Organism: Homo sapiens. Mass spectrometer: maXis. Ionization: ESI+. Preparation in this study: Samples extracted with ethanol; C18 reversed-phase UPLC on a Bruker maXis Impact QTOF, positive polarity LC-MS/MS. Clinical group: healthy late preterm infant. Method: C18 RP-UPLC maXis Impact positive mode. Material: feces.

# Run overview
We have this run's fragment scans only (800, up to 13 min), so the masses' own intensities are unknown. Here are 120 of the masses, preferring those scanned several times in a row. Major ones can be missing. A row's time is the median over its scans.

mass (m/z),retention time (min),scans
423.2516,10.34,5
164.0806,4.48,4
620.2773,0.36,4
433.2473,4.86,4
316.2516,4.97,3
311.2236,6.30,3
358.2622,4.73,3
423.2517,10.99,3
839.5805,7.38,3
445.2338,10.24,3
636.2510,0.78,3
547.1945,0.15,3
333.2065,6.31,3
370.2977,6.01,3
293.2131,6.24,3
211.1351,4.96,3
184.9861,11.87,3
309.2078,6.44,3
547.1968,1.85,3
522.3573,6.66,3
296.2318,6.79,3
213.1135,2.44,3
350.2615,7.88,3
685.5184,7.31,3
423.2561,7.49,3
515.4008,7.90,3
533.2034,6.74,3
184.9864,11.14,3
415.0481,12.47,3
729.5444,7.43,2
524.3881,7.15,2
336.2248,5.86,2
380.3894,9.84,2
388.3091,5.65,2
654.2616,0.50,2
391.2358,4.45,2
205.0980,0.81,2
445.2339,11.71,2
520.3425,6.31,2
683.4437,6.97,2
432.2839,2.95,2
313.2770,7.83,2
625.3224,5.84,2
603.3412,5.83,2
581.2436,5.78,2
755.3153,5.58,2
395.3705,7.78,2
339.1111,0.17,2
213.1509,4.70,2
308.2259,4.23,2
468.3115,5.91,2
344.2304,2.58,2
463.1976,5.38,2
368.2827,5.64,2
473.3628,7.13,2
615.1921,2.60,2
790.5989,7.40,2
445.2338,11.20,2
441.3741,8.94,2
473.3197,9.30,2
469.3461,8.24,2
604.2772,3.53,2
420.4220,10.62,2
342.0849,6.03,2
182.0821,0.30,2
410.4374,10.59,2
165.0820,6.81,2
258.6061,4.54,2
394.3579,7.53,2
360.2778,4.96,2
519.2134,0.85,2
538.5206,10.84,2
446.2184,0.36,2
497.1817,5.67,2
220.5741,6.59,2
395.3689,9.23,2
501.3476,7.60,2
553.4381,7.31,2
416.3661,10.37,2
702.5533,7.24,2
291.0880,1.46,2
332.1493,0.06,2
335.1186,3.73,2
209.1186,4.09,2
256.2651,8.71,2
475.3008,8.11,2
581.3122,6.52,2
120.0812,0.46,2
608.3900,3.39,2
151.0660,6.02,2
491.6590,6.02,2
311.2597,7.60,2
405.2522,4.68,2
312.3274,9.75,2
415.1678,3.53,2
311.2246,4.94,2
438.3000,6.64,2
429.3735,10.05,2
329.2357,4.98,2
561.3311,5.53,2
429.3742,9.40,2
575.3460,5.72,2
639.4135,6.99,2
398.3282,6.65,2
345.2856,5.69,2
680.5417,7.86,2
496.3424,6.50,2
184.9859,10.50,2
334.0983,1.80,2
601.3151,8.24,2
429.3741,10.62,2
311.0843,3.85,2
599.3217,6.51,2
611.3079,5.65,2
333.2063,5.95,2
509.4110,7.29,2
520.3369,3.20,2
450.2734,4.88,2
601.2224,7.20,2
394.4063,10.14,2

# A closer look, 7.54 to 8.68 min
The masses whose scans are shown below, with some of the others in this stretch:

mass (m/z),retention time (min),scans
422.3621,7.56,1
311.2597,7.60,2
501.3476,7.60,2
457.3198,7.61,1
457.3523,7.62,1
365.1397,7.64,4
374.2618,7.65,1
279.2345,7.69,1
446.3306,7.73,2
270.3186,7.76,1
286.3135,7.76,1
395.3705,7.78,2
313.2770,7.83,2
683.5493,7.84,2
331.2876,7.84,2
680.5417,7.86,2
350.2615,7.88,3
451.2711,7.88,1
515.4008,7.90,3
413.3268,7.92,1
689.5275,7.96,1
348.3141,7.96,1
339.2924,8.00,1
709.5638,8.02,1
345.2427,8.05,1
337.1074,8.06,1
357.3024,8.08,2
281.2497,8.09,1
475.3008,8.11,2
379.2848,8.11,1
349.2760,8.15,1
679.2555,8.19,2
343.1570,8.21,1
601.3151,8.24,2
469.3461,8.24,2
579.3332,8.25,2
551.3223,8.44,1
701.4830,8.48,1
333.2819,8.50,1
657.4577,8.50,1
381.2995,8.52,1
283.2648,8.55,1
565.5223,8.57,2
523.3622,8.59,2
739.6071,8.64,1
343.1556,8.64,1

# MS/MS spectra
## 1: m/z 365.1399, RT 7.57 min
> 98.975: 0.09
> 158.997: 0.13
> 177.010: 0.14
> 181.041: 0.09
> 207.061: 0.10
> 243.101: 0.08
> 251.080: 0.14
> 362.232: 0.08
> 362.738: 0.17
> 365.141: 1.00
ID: Tentative composition C20H22NaO5+. This scan alone may not settle the call.

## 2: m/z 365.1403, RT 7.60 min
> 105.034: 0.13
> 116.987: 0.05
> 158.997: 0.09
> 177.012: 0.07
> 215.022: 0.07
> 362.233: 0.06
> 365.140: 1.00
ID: Tentative composition C20H22NaO5+. This scan alone may not settle the call.

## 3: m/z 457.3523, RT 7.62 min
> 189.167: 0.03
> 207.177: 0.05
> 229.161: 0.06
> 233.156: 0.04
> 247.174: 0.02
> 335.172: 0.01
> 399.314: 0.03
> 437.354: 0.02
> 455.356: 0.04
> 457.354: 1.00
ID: The ion is C24H50NaO6+. This ion alone may not settle the call.

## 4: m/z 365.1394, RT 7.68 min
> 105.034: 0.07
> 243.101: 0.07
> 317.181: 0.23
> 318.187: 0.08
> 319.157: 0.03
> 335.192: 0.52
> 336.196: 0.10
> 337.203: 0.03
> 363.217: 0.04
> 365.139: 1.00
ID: Tentative composition C20H22NaO5+. This scan alone may not settle the call.

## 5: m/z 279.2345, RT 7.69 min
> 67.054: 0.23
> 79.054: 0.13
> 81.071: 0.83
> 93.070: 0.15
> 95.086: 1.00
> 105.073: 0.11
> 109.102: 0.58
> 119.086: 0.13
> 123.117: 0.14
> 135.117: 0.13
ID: Likely the lipid FA 18:3 (C18H30O2, [M+H]+).
Peak assignments: 67.054: C5H7+; 79.054: C6H7+; 81.071: C6H9+; 93.070: C7H9+; 95.086: C7H11+; 109.102: C8H13+; 119.086: C9H11+; 123.117: C9H15+; 135.117: C10H15+

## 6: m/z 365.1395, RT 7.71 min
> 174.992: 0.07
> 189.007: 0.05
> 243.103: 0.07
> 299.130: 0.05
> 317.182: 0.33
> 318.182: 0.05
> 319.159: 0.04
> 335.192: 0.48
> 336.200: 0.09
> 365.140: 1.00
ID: Tentative composition C20H22NaO5+. This scan alone may not settle the call.

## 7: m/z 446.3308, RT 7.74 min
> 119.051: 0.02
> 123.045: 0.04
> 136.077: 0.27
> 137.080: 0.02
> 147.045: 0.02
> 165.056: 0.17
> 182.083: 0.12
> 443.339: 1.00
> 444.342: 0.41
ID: The ion is C27H44NO4+. Some main peaks are unassigned, so the spectrum may be mixed.

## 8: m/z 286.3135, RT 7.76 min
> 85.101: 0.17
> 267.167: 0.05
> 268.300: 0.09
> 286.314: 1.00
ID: Likely formula C18H39NO ([M+H]+, ion C18H40NO+).
Peak assignments: 85.101: C6H13+; 268.300: C18H38N+ (H2O lost); 286.314: precursor
Possible structures for C18H39NO [M+H]+ (probability): 0.19 2-(ethylamino)hexadecan-1-ol, CCCCCCCCCCCCCCC(CO)NCC; 0.81 something else

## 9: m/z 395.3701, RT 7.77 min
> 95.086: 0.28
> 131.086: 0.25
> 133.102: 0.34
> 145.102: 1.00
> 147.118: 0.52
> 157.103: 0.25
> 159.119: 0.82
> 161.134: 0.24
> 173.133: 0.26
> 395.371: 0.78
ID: Likely formula C29H50O2 ([M+H-2H2O]+, ion C29H47+). Likely class: Steroids and steroid derivatives.
Peak assignments: 95.086: C7H11+; 131.086: C10H11+; 133.102: C10H13+; 145.102: C11H13+; 147.118: C11H15+; 157.103: C12H13+; 159.119: C12H15+; 161.134: C12H17+; 173.133: C13H17+; 395.371: precursor

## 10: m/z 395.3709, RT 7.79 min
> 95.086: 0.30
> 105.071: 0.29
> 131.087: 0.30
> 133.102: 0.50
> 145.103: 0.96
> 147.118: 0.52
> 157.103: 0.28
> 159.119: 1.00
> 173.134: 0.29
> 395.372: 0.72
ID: Tentative composition C29H47+.
Peak assignments: 95.086: C7H11+; 105.071: C8H9+; 131.087: C10H11+; 133.102: C10H13+; 145.103: C11H13+; 147.118: C11H15+; 157.103: C12H13+; 159.119: C12H15+; 173.134: C13H17+; 395.372: precursor
Possible structures (probability): 0.19 Ikshusterol, CCC(CCC(C)C1CCC2C3C(O)C=C4CC(O)CCC4(C)C3CCC12C)C(C)C as [M+H-2H2O]+; 0.04 Stigmast-4-ene-3,6-diol, CCC(CCC(C)C1CCC2C3CC(O)C4=CC(O)CCC4(C)C3CCC12C)C(C)C as [M+H-2H2O]+; 0.04 CCC(CCC(C)C1CCC2C3C=CC4=CC=CCC4(C)C3CCC12C)C(C)C as [M+H]+; 0.73 something else

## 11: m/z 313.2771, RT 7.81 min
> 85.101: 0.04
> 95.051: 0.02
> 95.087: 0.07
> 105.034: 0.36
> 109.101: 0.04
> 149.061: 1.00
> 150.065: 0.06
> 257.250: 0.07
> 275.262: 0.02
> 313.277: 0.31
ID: Tentative composition C19H37O3+. This scan alone may not settle the call.

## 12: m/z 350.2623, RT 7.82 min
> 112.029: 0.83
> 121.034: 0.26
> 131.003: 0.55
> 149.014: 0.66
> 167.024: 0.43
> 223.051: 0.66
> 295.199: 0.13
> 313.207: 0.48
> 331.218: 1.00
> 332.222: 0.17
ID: No confident match or formula.

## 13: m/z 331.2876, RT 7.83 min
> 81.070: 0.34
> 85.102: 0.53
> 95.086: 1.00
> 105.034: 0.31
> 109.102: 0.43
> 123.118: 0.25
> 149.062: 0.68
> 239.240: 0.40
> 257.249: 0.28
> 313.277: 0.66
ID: C19H38O4, [M+H]+: MG 16:0 or an isomer (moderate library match). Alternative with the same formula: Ceratodictyol.
Peak assignments: 81.070: C6H9+; 85.102: C6H13+; 95.086: C7H11+; 109.102: C8H13+; 123.118: C9H15+; 239.240: C16H31O+ (C3H8O3 lost); 257.249: C16H33O2+ (C3H6O2 lost); 313.277: C19H37O3+ (H2O lost)

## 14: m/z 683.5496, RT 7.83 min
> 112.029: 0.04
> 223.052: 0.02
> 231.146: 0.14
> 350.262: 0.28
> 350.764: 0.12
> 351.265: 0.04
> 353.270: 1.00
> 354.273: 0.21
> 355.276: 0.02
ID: Elutes with scan 13, and the two masses fit one molecule, C19H38O4, as [M+H]+ there and [2M+Na]+ here. That would make the ion C38H76NaO8+.

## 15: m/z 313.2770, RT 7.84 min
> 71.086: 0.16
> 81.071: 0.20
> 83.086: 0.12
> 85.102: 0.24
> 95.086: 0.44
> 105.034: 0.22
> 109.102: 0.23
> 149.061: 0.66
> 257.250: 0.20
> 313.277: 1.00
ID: Elutes with scan 13, and the two masses fit one molecule, C19H38O4, as [M+H]+ there and [M+H-H2O]+ here. So this ion is probably C19H37O3+.
Peak assignments: 71.086: C5H11+; 81.071: C6H9+; 83.086: C6H11+; 85.102: C6H13+; 95.086: C7H11+; 109.102: C8H13+; 257.250: C16H33O2+ (C3H4O lost); 313.277: precursor

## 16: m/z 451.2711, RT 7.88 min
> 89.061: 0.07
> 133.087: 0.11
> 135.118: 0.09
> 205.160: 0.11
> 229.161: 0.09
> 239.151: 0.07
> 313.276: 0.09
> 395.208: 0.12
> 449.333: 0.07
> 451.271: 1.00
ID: Tentative composition C23H40NaO7+. This ion alone may not settle the call.
Peak assignments: 89.061: C4H9O2+; 133.087: C6H13O3+; 135.118: C10H15+; 205.160: C14H21O+; 229.161: C16H21O+; 239.151: C10H23O6+; 313.276: C19H37O3+; 395.208: C19H32NaO7+ (C4H8 lost); 451.271: precursor

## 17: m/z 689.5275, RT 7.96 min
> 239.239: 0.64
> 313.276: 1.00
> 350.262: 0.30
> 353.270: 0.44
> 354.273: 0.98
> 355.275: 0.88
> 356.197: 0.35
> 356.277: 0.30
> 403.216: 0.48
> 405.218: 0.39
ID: Unassigned.

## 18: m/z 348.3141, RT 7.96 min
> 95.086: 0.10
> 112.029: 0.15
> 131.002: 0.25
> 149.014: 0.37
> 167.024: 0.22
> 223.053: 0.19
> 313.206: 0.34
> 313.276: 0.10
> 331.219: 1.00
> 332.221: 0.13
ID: Likely formula C19H38O4 ([M+NH4]+, ion C19H42NO4+). Some main peaks are unassigned, so the spectrum may be mixed.

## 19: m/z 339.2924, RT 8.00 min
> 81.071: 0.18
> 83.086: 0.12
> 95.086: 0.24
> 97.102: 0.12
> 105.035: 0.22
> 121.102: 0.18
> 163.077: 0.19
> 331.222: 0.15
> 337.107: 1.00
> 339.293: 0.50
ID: The ion is C21H39O3+. This scan alone may not settle the call.
Peak assignments: 81.071: C6H9+; 83.086: C6H11+; 95.086: C7H11+; 97.102: C7H13+; 105.035: C7H5O+; 121.102: C9H13+; 339.293: precursor

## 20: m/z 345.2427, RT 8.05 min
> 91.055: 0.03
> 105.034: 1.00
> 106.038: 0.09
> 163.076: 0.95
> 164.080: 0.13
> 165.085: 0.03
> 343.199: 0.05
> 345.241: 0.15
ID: Tentative composition C20H34NaO3+. This ion alone may not settle the call.
Peak assignments: 105.034: C7H5O+; 163.076: C10H11O2+; 345.241: precursor

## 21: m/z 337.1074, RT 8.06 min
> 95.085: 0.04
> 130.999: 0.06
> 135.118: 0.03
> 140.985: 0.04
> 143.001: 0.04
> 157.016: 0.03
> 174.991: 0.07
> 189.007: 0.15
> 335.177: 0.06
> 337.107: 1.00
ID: Tentative composition C18H18NaO5+. This scan alone may not settle the call.

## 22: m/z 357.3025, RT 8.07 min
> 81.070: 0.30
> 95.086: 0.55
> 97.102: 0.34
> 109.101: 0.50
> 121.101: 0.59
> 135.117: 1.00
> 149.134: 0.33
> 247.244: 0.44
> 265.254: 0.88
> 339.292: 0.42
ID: Level 3: C21H40O4 | [M+H]+ | MG 18:1 or isomer. Double-bond position and branching are not determined.
Peak assignments: 81.070: C6H9+; 95.086: C7H11+; 97.102: C7H13+; 109.101: C8H13+; 121.101: C9H13+; 135.117: C10H15+; 149.134: C11H17+; 247.244: C18H31+; 265.254: C18H33O+ (C3H8O3 lost); 339.292: C21H39O3+ (H2O lost)

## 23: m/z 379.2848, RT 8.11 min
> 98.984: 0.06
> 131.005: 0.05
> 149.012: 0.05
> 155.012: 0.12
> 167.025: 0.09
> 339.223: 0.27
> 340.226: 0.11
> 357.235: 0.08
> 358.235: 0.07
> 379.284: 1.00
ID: Comes out with scan 22, and together they fit one molecule, C21H40O4, as [M+H]+ there and [M+Na]+ here. From this scan alone: Tentative composition C23H39O4+. This scan alone may not settle the call.

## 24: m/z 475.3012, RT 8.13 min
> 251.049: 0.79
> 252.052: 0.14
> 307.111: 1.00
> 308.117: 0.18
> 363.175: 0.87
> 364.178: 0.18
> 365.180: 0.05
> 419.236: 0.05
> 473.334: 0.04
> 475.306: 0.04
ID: Likely formula C28H43O4P ([M+H]+, ion C28H44O4P+).
Peak assignments: 307.111: C16H20O4P+; 363.175: C20H28O4P+; 419.236: C24H36O4P+ (C4H8 lost)

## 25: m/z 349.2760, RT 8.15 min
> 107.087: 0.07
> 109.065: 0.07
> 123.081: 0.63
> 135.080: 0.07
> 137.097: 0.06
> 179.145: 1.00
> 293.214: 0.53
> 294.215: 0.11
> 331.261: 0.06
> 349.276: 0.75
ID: Likely formula C22H36O3 ([M+H]+, ion C22H37O3+).
Peak assignments: 107.087: C8H11+; 109.065: C7H9O+; 123.081: C8H11O+; 135.080: C9H11O+; 137.097: C9H13O+; 179.145: C12H19O+; 293.214: C18H29O3+ (C4H8 lost); 349.276: precursor
Possible structures for C22H36O3 [M+H]+ (probability): 0.38 12,15-Epoxy-13,14-dimethyleicosa-10,12,14-trienoic acid, CCCCCc1oc(C=CCCCCCCCCC(=O)O)c(C)c1C; 0.62 something else

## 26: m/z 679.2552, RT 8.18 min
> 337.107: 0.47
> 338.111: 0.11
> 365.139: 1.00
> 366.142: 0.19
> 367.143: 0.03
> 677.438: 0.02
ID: Candidate ion formulas, none certain: C40H39O10+, score 0.13.

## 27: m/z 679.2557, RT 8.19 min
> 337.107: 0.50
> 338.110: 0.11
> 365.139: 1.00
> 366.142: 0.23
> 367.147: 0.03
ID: Candidate ion formulas, none certain: C40H39O10+, score 0.13.

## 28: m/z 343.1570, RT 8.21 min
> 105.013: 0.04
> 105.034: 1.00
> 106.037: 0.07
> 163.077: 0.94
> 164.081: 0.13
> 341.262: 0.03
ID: [M+H]+ of C20H22O5; best candidate, uncertain: Di(propylene glycol) dibenzoate, CC(COCC(C)OC(=O)c1ccccc1)OC(=O)c1ccccc1.
Peak assignments: 105.034: C7H5O+; 163.077: C10H11O2+
Possible structures for C20H22O5 [M+H]+ (probability): 0.61 Di(propylene glycol) dibenzoate, CC(COCC(C)OC(=O)c1ccccc1)OC(=O)c1ccccc1; 0.11 2-(2-benzoyloxypropoxy)propyl benzoate, CC(COC(=O)c1ccccc1)OCC(C)OC(=O)c1ccccc1; 0.10 3-(3-benzoyloxypropoxy)propyl benzoate, O=C(OCCCOCCCOC(=O)c1ccccc1)c1ccccc1; 0.09 2-(1-benzoyloxypropan-2-yloxy)propyl benzoate, CC(COC(=O)c1ccccc1)OC(C)COC(=O)c1ccccc1; 0.09 something else

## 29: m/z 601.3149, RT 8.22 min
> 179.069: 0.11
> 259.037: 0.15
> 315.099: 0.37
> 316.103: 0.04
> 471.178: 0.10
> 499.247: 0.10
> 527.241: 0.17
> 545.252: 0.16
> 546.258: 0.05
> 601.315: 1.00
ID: Likely formula C28H51O10P ([M+Na]+, ion C28H51NaO10P+).
Peak assignments: 471.178: C20H33NaO9P+; 527.241: C24H41NaO9P+ (C4H10O lost); 545.252: C24H43NaO10P+ (C4H8 lost); 601.315: precursor

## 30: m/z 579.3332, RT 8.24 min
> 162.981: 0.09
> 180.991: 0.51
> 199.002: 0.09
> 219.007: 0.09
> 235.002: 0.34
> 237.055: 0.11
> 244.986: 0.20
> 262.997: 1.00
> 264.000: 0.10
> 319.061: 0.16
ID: Appears at about the same time as scan 29, and together they fit one molecule, C28H51O10P, as [M+Na]+ there and [M+H]+ here. So this ion is probably C28H52O10P+.
Peak assignments: 162.981: C4H4O5P+; 180.991: C4H6O6P+; 244.986: C8H6O7P+

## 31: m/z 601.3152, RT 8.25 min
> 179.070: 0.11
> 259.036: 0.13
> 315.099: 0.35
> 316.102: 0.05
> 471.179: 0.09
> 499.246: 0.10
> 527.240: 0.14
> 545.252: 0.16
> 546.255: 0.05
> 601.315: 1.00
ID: Likely formula C28H51O10P ([M+Na]+, ion C28H51NaO10P+).
Peak assignments: 471.179: C20H33NaO9P+; 527.240: C24H41NaO9P+ (C4H10O lost); 545.252: C24H43NaO10P+ (C4H8 lost); 601.315: precursor

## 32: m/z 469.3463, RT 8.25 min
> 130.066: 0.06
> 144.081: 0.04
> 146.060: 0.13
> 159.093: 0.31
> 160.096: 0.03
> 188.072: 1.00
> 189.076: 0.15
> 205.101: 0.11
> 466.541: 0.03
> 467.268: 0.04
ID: Likely formula C29H44N2O3 ([M+H]+, ion C29H45N2O3+).
Peak assignments: 130.066: C9H8N+; 144.081: C10H10N+; 146.060: C9H8NO+; 159.093: C10H11N2+; 188.072: C11H10NO2+; 205.101: C16H13+

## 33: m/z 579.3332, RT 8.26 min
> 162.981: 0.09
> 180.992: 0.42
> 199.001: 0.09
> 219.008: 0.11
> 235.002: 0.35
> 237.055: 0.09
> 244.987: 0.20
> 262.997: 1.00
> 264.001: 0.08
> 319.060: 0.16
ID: Comes out with scan 29, and together they fit one molecule, C28H51O10P, as [M+Na]+ there and [M+H]+ here. That would make the ion C28H52O10P+.
Peak assignments: 162.981: C4H4O5P+; 180.992: C4H6O6P+; 199.001: C4H8O7P+; 244.987: C8H6O7P+

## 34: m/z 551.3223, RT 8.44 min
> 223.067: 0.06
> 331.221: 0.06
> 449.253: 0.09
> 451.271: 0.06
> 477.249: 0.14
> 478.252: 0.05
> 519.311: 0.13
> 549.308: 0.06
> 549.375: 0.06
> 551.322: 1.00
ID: Tentative composition C28H48NaO9+. This ion alone may not settle the call.

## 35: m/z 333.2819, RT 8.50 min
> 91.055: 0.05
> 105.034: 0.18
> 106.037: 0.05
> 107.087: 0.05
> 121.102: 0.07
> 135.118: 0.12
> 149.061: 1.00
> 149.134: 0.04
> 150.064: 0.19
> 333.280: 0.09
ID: Candidate ion formulas, none certain: C22H37O2+, score 0.74. Top candidate: [M+H]+ of C22H36O2. Assuming C22H37O2+: assigned ions: 149.134 C11H17+, 149.061 C9H9O2+, 135.118 C10H15+, 121.102 C9H13+, 107.087 C8H11+, 105.034 C7H5O+, 91.055 C7H7+.

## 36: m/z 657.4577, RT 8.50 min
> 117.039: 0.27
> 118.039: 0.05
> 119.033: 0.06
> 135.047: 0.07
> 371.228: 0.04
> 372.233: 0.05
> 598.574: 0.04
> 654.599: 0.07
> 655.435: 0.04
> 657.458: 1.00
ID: The ion is C34H66NaO10+. This scan alone may not settle the call.

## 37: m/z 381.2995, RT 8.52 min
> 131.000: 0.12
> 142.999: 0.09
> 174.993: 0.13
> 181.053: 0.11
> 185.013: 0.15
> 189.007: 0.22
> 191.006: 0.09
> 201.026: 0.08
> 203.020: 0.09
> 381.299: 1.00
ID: The ion is C21H42NaO4+. This ion alone may not settle the call.

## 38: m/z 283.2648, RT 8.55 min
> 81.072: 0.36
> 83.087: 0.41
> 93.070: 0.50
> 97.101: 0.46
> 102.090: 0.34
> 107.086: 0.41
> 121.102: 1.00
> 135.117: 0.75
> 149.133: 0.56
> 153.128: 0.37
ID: Likely formula C18H34O2 ([M+H]+, ion C18H35O2+).
Peak assignments: 81.072: C6H9+; 83.087: C6H11+; 93.070: C7H9+; 97.101: C7H13+; 107.086: C8H11+; 121.102: C9H13+; 135.117: C10H15+; 149.133: C11H17+; 153.128: C10H17O+

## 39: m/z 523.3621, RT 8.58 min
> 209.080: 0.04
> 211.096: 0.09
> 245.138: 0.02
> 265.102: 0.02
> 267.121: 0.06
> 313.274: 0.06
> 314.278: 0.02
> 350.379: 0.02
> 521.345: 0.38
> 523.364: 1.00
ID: The ion is C28H52NaO7+.

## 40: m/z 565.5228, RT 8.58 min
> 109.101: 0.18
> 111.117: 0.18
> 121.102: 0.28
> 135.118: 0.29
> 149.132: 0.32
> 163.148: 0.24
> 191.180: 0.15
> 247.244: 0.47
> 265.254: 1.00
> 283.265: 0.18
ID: Comes out with scan 38, and the two masses fit one molecule, C18H34O2, as [M+H]+ there and [2M+H]+ here. The ion is then C36H69O4+.
Peak assignments: 109.101: C8H13+; 111.117: C8H15+; 121.102: C9H13+; 135.118: C10H15+; 149.132: C11H17+; 163.148: C12H19+; 191.180: C14H23+; 247.244: C18H31+; 265.254: C18H33O+; 283.265: C18H35O2+

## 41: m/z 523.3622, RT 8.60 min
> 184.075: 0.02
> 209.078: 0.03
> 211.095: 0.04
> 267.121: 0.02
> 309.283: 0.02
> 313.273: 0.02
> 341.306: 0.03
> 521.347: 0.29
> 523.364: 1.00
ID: Tentative composition C28H52NaO7+.

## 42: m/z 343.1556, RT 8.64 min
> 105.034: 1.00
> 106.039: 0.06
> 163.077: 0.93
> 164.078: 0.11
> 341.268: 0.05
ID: [M+H]+ of C20H22O5; best candidate, uncertain: Di(propylene glycol) dibenzoate, CC(COCC(C)OC(=O)c1ccccc1)OC(=O)c1ccccc1.
Peak assignments: 105.034: C7H5O+; 163.077: C10H11O2+
Possible structures for C20H22O5 [M+H]+ (probability): 0.61 Di(propylene glycol) dibenzoate, CC(COCC(C)OC(=O)c1ccccc1)OC(=O)c1ccccc1; 0.11 2-(2-benzoyloxypropoxy)propyl benzoate, CC(COC(=O)c1ccccc1)OCC(C)OC(=O)c1ccccc1; 0.10 3-(3-benzoyloxypropoxy)propyl benzoate, O=C(OCCCOCCCOC(=O)c1ccccc1)c1ccccc1; 0.09 2-(1-benzoyloxypropan-2-yloxy)propyl benzoate, CC(COC(=O)c1ccccc1)OC(C)COC(=O)c1ccccc1; 0.09 something else

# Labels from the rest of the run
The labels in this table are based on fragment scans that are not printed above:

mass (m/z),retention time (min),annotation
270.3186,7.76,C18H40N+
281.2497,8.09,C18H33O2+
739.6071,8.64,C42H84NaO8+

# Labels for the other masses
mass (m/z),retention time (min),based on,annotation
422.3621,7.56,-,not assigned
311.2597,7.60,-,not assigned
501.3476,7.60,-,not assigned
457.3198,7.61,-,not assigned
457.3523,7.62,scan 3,probably C24H50NaO6+
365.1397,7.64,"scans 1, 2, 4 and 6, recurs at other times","tentatively C20H22NaO5+ (perhaps background, or a peak's tail)"
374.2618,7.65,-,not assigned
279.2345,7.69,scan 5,"likely FA 18:3, C18H30O2 [M+H]+"
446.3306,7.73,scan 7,probably C27H44NO4+ (the spectrum may be mixed)
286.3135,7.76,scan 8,probably C18H39NO [M+H]+
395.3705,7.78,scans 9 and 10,probably C29H50O2 [M+H-2H2O]+
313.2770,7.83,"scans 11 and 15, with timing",probably [M+H-H2O]+ of the molecule that gives 331.2876 (tentatively MG 16:0 or an isomer)
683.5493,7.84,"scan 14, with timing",probably [2M+Na]+ of the molecule that gives 331.2876 (tentatively MG 16:0 or an isomer)
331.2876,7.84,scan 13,"tentatively MG 16:0 or an isomer, C19H38O4 [M+H]+"
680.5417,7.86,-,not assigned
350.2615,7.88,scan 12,not assigned
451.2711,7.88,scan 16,tentatively C23H40NaO7+
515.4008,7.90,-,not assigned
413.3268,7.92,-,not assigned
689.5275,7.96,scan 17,not assigned
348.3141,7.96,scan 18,probably C19H38O4 [M+NH4]+ (the spectrum may be mixed)
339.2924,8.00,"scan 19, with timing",probably [M+H-H2O]+ of the molecule that gives 357.3024 (tentatively MG 18:1 or an isomer)
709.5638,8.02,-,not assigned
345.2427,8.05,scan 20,tentatively C20H34NaO3+
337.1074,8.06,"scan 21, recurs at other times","tentatively C18H18NaO5+ (perhaps background, or a peak's tail)"
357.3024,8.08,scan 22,"tentatively MG 18:1 or an isomer, C21H40O4 [M+H]+"
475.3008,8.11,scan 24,probably C28H43O4P [M+H]+
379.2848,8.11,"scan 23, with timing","tentatively C23H39O4+, though it may just be [M+Na]+ of the molecule that gives 357.3024 (tentatively MG 18:1 or an isomer)"
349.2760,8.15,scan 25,probably C22H36O3 [M+H]+
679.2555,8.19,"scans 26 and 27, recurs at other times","not assigned (perhaps background, or a peak's tail)"
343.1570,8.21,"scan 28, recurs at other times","tentatively Di(propylene glycol) dibenzoate, C20H22O5 [M+H]+, usually a lab contaminant (perhaps background, or a peak's tail)"
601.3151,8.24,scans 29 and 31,probably C28H51O10P [M+Na]+
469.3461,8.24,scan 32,probably C29H44N2O3 [M+H]+
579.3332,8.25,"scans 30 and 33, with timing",probably [M+H]+ of the molecule that gives 601.3151 (C28H51O10P)
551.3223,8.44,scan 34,tentatively C28H48NaO9+
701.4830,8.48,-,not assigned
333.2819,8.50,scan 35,not assigned
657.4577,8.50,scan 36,probably C34H66NaO10+
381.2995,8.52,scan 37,probably C21H42NaO4+
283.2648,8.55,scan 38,probably C18H34O2 [M+H]+
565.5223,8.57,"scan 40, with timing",probably [2M+H]+ of the molecule that gives 283.2648 (C18H34O2)
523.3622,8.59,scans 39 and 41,probably C28H52NaO7+
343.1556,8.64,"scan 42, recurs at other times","tentatively Di(propylene glycol) dibenzoate, C20H22O5 [M+H]+, usually a lab contaminant (perhaps background, or a peak's tail)"

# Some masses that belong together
- At 7.84 min, 3 masses probably come from one molecule, tentatively MG 16:0 or an isomer (C19H38O4): 331.2876 [M+H]+, 313.2770 [M+H-H2O]+ and 683.5493 [2M+Na]+.
- At 8.08 min, 2 masses probably come from one molecule, tentatively MG 18:1 or an isomer (C21H40O4): 357.3024 [M+H]+ and 339.2924 [M+H-H2O]+.
- At 8.24 min, 2 masses probably come from one molecule, C28H51O10P: 601.3151 [M+Na]+ and 579.3332 [M+H]+.
- At 8.55 min, 2 masses probably come from one molecule, C18H34O2: 283.2648 [M+H]+ and 565.5223 [2M+H]+.